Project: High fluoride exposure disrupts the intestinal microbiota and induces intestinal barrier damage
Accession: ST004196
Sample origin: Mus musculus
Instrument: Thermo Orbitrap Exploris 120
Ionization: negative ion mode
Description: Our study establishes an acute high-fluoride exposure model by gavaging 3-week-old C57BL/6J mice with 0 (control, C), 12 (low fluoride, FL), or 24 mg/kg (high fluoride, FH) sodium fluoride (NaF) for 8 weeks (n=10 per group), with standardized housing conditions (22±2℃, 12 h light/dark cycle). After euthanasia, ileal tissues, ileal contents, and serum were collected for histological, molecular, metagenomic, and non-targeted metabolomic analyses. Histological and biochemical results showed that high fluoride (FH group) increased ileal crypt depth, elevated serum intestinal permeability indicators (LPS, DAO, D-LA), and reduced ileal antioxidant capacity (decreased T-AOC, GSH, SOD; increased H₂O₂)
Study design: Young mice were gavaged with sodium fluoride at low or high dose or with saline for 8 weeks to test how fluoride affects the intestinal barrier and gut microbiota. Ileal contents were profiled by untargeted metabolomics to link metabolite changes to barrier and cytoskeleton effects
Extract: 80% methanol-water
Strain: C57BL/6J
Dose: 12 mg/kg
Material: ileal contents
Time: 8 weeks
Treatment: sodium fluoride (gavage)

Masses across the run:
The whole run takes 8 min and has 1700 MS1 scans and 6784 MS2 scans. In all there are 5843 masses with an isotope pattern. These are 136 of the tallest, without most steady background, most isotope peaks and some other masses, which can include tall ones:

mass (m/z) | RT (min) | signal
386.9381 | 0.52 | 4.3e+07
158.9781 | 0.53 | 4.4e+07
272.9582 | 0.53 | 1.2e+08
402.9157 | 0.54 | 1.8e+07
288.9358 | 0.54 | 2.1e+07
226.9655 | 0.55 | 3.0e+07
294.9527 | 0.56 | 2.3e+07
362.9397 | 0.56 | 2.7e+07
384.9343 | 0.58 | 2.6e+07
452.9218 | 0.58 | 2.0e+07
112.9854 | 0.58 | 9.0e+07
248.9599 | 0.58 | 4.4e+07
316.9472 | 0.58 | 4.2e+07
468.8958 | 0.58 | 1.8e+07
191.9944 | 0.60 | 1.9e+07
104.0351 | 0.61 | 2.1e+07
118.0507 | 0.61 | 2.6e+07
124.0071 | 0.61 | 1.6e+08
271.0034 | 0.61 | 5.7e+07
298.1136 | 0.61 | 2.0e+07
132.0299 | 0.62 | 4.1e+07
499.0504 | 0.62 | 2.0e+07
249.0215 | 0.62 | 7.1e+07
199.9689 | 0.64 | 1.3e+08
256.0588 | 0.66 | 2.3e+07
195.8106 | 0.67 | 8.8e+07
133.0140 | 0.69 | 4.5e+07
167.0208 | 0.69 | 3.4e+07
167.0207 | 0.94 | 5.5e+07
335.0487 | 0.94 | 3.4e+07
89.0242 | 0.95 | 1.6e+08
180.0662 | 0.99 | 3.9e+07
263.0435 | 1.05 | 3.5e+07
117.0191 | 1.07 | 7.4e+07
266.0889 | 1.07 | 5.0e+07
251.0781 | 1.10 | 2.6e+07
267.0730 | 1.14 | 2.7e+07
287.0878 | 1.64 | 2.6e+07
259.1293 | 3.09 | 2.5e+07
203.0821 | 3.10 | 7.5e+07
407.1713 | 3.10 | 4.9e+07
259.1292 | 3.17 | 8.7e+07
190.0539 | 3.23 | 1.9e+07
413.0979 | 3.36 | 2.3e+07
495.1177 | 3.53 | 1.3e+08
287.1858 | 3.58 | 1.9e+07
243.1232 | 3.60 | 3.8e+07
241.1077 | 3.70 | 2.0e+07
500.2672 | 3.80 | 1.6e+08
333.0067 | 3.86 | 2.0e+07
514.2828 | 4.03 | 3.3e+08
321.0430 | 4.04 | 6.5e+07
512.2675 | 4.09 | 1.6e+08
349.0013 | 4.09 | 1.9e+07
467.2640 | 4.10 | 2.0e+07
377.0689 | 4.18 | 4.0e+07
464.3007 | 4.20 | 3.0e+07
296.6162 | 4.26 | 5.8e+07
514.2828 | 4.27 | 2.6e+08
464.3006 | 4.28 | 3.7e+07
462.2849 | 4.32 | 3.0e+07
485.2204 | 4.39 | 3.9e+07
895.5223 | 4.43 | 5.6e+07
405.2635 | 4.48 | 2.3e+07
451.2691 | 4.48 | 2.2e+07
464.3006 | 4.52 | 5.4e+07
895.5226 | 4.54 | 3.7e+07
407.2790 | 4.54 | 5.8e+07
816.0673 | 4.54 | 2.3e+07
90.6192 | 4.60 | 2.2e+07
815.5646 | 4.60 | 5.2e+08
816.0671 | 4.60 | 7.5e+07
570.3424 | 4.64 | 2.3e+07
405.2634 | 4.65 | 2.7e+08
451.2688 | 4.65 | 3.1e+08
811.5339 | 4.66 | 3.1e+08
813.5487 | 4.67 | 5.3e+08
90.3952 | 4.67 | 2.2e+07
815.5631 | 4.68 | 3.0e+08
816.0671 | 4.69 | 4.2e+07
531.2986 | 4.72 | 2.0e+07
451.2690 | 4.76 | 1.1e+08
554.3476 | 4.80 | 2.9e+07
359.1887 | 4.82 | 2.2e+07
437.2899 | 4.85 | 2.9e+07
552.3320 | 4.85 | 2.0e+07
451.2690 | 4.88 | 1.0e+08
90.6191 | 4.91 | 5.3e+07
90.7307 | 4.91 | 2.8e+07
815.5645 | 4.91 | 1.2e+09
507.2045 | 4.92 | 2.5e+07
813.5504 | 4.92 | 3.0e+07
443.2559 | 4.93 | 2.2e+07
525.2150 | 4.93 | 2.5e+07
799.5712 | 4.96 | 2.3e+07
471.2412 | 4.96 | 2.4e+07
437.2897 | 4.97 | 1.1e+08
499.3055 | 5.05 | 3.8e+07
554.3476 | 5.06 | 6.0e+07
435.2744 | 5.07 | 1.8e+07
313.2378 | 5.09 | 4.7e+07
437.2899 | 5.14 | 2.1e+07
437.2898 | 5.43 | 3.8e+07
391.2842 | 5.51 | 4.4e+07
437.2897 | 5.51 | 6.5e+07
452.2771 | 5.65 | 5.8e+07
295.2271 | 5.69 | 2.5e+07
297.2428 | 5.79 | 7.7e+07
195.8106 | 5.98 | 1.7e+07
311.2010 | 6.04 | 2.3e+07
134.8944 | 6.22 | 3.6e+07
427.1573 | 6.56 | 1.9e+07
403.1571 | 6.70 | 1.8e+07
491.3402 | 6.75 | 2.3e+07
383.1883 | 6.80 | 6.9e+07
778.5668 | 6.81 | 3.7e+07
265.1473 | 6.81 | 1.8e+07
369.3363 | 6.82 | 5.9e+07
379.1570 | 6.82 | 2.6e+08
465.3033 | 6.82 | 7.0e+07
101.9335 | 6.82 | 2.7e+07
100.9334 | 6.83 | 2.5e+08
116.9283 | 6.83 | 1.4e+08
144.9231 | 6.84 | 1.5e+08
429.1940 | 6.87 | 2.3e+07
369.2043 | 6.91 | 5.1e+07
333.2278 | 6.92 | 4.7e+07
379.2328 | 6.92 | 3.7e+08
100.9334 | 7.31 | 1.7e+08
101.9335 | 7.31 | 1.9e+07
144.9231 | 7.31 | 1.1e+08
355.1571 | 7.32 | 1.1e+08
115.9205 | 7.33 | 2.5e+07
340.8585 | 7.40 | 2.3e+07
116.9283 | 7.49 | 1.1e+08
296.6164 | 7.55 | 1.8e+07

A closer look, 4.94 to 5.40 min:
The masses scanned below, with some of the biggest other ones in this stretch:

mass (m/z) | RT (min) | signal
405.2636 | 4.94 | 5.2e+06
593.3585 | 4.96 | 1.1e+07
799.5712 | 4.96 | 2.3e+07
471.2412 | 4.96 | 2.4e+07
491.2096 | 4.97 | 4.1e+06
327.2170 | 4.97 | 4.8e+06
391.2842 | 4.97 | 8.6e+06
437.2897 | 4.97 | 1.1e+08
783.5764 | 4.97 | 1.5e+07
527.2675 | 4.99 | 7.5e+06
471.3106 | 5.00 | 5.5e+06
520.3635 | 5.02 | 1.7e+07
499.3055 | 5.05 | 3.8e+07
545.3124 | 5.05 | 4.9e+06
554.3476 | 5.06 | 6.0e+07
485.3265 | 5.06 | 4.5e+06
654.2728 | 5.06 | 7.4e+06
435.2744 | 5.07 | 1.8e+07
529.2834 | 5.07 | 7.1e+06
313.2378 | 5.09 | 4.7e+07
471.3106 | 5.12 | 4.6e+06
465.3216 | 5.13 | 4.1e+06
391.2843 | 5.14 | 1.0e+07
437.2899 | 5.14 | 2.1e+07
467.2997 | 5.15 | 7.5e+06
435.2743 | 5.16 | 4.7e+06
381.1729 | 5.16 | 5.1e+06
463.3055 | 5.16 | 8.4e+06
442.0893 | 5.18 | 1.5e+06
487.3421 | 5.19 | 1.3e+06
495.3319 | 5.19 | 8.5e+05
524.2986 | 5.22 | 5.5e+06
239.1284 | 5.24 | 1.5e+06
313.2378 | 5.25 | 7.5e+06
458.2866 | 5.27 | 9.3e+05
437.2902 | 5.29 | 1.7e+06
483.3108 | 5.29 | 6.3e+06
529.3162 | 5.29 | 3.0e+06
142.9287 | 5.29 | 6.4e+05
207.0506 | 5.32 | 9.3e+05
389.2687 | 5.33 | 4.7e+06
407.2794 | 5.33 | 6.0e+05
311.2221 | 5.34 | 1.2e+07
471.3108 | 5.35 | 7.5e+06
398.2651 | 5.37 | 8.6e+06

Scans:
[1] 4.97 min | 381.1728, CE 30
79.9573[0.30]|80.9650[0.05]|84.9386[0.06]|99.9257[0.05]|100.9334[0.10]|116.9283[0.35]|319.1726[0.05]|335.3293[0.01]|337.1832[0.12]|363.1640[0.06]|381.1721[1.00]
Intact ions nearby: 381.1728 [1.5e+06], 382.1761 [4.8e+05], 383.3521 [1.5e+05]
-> Probably not a sample metabolite as such: chromium adduct ion, CrC18H33O5-. (p = 0.50)

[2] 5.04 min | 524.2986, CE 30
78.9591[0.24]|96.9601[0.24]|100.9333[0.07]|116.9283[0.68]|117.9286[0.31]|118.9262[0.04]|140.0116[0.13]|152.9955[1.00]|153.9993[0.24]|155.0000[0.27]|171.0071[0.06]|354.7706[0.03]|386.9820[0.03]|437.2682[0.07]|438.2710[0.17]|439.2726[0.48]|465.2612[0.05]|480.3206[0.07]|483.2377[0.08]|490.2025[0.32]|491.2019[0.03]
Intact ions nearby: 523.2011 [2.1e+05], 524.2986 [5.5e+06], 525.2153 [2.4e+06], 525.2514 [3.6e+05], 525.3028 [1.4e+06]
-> A weak lead: LPS 18:0, C24H48NO9P, [M-H]-.

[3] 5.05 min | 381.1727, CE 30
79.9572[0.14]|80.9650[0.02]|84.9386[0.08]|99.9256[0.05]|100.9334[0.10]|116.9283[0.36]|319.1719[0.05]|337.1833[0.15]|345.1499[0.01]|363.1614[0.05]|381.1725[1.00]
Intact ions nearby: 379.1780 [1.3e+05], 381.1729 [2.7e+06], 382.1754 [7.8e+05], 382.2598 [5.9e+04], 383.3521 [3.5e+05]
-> Probably not a sample metabolite as such: chromium adduct ion, CrC18H33O5-. (p = 0.50)

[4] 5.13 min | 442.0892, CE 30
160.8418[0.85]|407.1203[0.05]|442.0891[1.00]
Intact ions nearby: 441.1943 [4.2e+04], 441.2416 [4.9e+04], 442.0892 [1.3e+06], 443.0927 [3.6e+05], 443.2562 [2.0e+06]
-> Likely inorganic or metal-containing ion. A better scan would help confirm this. (p = 0.78)

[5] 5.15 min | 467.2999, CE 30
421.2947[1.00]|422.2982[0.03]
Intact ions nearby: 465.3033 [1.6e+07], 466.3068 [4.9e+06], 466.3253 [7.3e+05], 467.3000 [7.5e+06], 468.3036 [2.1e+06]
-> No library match. Candidate ion formulas, none certain: C26H43O7- 0.84. Losses from the precursor: CH2O2 to 421.2947.

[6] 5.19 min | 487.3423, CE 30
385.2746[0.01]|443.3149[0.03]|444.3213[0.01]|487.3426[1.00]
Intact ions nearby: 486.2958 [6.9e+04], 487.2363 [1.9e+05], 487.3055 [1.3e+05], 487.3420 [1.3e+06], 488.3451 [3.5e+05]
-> Composition C30H47O5-; not identified further. (p = 0.98).
Annotated peaks: 385.2746: C25H37O3- | 443.3149: C28H43O4- loss of C2H4O | 487.3426: precursor

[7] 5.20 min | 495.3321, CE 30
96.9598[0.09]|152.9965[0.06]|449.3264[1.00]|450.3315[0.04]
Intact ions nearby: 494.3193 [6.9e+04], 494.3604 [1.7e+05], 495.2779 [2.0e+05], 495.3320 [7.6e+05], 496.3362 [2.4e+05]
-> Composition C28H47O7-; not identified further. (p = 0.97). Likely class: Steroids and steroid derivatives.
Annotated peaks: 449.3264: C27H45O5- loss of CH2O2

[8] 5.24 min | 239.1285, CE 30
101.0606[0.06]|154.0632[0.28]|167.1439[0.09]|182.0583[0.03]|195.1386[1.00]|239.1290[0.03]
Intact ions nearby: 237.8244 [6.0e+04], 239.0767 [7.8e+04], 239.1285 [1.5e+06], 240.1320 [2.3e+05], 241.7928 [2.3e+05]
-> C13H19O4-; most likely C13H20O4 as [M-H]-. No structure assigned. (p = 0.99).
Structure candidates for C13H20O4 [M-H]-, most likely first: CC(C)CC(=O)C1=C(O)C(CC(C)C)OC1=O, p=0.07 | CC(C)(C)C(=O)C1(O)OC(=O)C=C1C(C)(C)C (in silico), p=0.07 | not listed, p=0.86
Annotated peaks: 101.0606: C5H9O2- | 154.0632: C8H10O3-• | 167.1439: C11H19O- loss of C2O3 | 195.1386: C12H19O2- loss of CO2 | 239.1290: precursor

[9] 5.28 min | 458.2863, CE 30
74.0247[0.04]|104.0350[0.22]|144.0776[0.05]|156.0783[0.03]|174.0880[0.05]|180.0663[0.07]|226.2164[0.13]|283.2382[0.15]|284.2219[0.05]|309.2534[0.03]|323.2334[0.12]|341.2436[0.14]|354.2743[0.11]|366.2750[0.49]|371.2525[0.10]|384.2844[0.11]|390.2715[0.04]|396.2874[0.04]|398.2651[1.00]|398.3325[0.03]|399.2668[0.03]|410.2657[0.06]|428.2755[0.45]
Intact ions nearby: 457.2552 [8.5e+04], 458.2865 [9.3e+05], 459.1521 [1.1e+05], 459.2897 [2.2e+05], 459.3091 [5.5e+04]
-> Composition C22H40N3O7-; not identified further. (p = 1.00). Likely class: Polypeptides.
Annotated peaks: 74.0247: C2H4NO2- | 104.0350: C3H6NO3- | 144.0776: C5H10N3O2- | 174.0880: C6H12N3O3- | 180.0663: C9H10NO3- | 226.2164: C14H28NO- | 283.2382: C16H31N2O2- | 284.2219: C16H30NO3- | 323.2334: C18H31N2O3- | 341.2436: C18H33N2O4- | 366.2750: C20H36N3O3- loss of C2H4O4 | 398.2651: C20H36N3O5- loss of C2H4O2 | 410.2657: C21H36N3O5- loss of CH4O2 | 428.2755: C21H38N3O6- loss of CH2O

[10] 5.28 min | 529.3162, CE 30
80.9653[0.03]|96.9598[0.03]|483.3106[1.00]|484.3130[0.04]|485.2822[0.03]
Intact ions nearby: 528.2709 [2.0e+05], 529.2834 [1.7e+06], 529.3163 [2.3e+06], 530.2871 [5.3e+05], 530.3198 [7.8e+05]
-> Composition C31H45O7-; not identified further. (p = 0.98).
Annotated peaks: 483.3106: C30H43O5- loss of CH2O2

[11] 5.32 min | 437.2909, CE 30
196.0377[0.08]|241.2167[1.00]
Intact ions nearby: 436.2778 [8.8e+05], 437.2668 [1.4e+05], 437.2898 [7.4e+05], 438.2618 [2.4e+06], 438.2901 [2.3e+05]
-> Composition C25H41O6-; not identified further. (p = 0.95). Likely class: Steroids and steroid derivatives. A better scan would help confirm this.
Annotated peaks: 241.2167: C15H29O2-

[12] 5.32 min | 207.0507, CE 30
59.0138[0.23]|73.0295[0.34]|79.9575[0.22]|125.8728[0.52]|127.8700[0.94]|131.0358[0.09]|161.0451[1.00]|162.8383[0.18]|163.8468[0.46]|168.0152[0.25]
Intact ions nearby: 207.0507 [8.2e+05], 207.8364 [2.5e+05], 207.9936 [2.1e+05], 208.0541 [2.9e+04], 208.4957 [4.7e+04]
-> Composition C7H11O7-; not identified further. Much of the strong signal is not assigned to this ion.

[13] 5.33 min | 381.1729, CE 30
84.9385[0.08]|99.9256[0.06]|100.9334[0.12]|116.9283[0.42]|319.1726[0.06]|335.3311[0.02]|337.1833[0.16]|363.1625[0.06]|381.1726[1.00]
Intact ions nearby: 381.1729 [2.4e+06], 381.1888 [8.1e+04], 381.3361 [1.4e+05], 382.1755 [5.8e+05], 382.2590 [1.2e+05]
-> Probably not a sample metabolite as such: chromium adduct ion, CrC18H33O5-. (p = 0.50)

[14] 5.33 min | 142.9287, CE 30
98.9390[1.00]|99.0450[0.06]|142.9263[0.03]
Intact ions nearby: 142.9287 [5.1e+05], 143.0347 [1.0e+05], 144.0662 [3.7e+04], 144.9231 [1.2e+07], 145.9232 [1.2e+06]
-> Likely inorganic or metal-containing ion. (p = 0.80)

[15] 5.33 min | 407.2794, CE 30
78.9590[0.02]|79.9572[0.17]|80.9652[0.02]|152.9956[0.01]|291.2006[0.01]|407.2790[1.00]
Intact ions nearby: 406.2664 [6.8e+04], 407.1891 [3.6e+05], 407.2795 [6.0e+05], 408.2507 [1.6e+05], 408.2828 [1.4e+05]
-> Best ion formula, uncertain: C24H39O5-. A better scan would help confirm this.

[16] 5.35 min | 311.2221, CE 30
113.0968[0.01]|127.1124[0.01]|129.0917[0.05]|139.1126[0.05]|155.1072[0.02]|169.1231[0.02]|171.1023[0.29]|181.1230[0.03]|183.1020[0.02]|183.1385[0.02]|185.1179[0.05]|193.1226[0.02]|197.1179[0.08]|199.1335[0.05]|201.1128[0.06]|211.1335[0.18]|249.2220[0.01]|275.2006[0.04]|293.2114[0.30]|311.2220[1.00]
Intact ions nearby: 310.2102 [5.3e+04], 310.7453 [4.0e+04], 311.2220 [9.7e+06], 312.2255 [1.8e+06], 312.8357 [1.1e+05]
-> Composition C18H31O4-; not identified further. (p = 1.00).
Annotated peaks: 113.0968: C7H13O- | 127.1124: C8H15O- | 129.0917: C7H13O2- | 139.1126: C9H15O- | 155.1072: C9H15O2- | 169.1231: C10H17O2- | 171.1023: C9H15O3- | 181.1230: C11H17O2- | 183.1020: C10H15O3- | 183.1385: C11H19O2- | 185.1179: C10H17O3- | 193.1226: C12H17O2- | 197.1179: C11H17O3- | 199.1335: C11H19O3- | 201.1128: C10H17O4- | 211.1335: C12H19O3- | 275.2006: C18H27O2- loss of 2 H2O | 293.2114: C18H29O3- loss of H2O | 311.2220: precursor

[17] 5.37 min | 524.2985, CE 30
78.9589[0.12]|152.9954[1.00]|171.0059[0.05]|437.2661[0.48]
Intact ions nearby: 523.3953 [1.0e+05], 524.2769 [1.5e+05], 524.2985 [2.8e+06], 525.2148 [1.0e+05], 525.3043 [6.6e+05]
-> A weak lead: LPS 18:0, C24H48NO9P, [M-H]-. (p = 0.65).
Annotated peaks: 78.9589: O3P- | 152.9954: C3H6O5P- | 171.0059: C3H8O6P- | 437.2661: C21H42O7P- loss of C3H5NO2

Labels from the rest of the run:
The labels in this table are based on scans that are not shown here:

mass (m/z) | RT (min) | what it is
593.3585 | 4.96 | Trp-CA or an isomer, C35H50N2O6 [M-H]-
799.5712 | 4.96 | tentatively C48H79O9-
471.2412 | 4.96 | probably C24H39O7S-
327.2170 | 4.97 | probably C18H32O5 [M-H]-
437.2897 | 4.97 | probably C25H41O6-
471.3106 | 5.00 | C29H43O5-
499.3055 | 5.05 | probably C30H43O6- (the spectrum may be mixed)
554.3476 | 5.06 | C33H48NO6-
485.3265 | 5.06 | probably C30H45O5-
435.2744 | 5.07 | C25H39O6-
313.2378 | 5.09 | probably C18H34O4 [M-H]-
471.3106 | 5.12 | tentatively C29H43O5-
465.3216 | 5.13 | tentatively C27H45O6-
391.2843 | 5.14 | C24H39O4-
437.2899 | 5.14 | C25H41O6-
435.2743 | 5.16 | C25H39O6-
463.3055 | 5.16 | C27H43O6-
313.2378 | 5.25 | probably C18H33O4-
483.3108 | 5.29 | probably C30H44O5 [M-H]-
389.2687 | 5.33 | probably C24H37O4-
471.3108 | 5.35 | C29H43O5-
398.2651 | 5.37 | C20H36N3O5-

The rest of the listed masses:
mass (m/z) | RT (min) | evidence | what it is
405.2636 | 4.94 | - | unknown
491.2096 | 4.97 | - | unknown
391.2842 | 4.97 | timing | probably [M-H]- of the molecule that gives 437.2897 (C24H40O4)
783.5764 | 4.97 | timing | probably [2M-H]- of the molecule that gives 437.2897 (C24H40O4)
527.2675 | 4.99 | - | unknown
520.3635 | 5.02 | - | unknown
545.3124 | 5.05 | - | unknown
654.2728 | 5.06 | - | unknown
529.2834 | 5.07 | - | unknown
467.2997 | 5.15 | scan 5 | unknown
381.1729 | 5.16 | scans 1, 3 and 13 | probably a chromium adduct ion
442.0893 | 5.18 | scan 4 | probably an inorganic or metal-containing ion
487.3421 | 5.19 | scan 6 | C30H47O5-
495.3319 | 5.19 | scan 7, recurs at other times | C28H47O7- (perhaps background, or a peak's tail)
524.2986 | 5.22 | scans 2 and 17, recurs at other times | tentatively LPS 18:0, C24H48NO9P [M-H]- (perhaps background, or a peak's tail)
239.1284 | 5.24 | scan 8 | probably C13H20O4 [M-H]-
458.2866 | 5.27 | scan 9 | C22H40N3O7-
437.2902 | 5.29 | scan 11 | probably C25H41O6-
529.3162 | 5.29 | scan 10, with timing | probably [M+HCOO]- of the molecule that gives 483.3108 (C30H44O5)
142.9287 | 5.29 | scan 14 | probably an inorganic or metal-containing ion
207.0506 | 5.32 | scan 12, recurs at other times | probably C7H11O7- (the spectrum may be mixed) (perhaps background, or a peak's tail)
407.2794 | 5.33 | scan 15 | tentatively C24H39O5-
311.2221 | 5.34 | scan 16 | C18H31O4-

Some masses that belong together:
- At 4.97 min, 3 masses probably come from one molecule, C24H40O4: 437.2897 [M+HCOO]-, 391.2842 [M-H]- and 783.5764 [2M-H]-.
- At 5.29 min, 2 masses probably come from one molecule, C30H44O5: 483.3108 [M-H]- and 529.3162 [M+HCOO]-.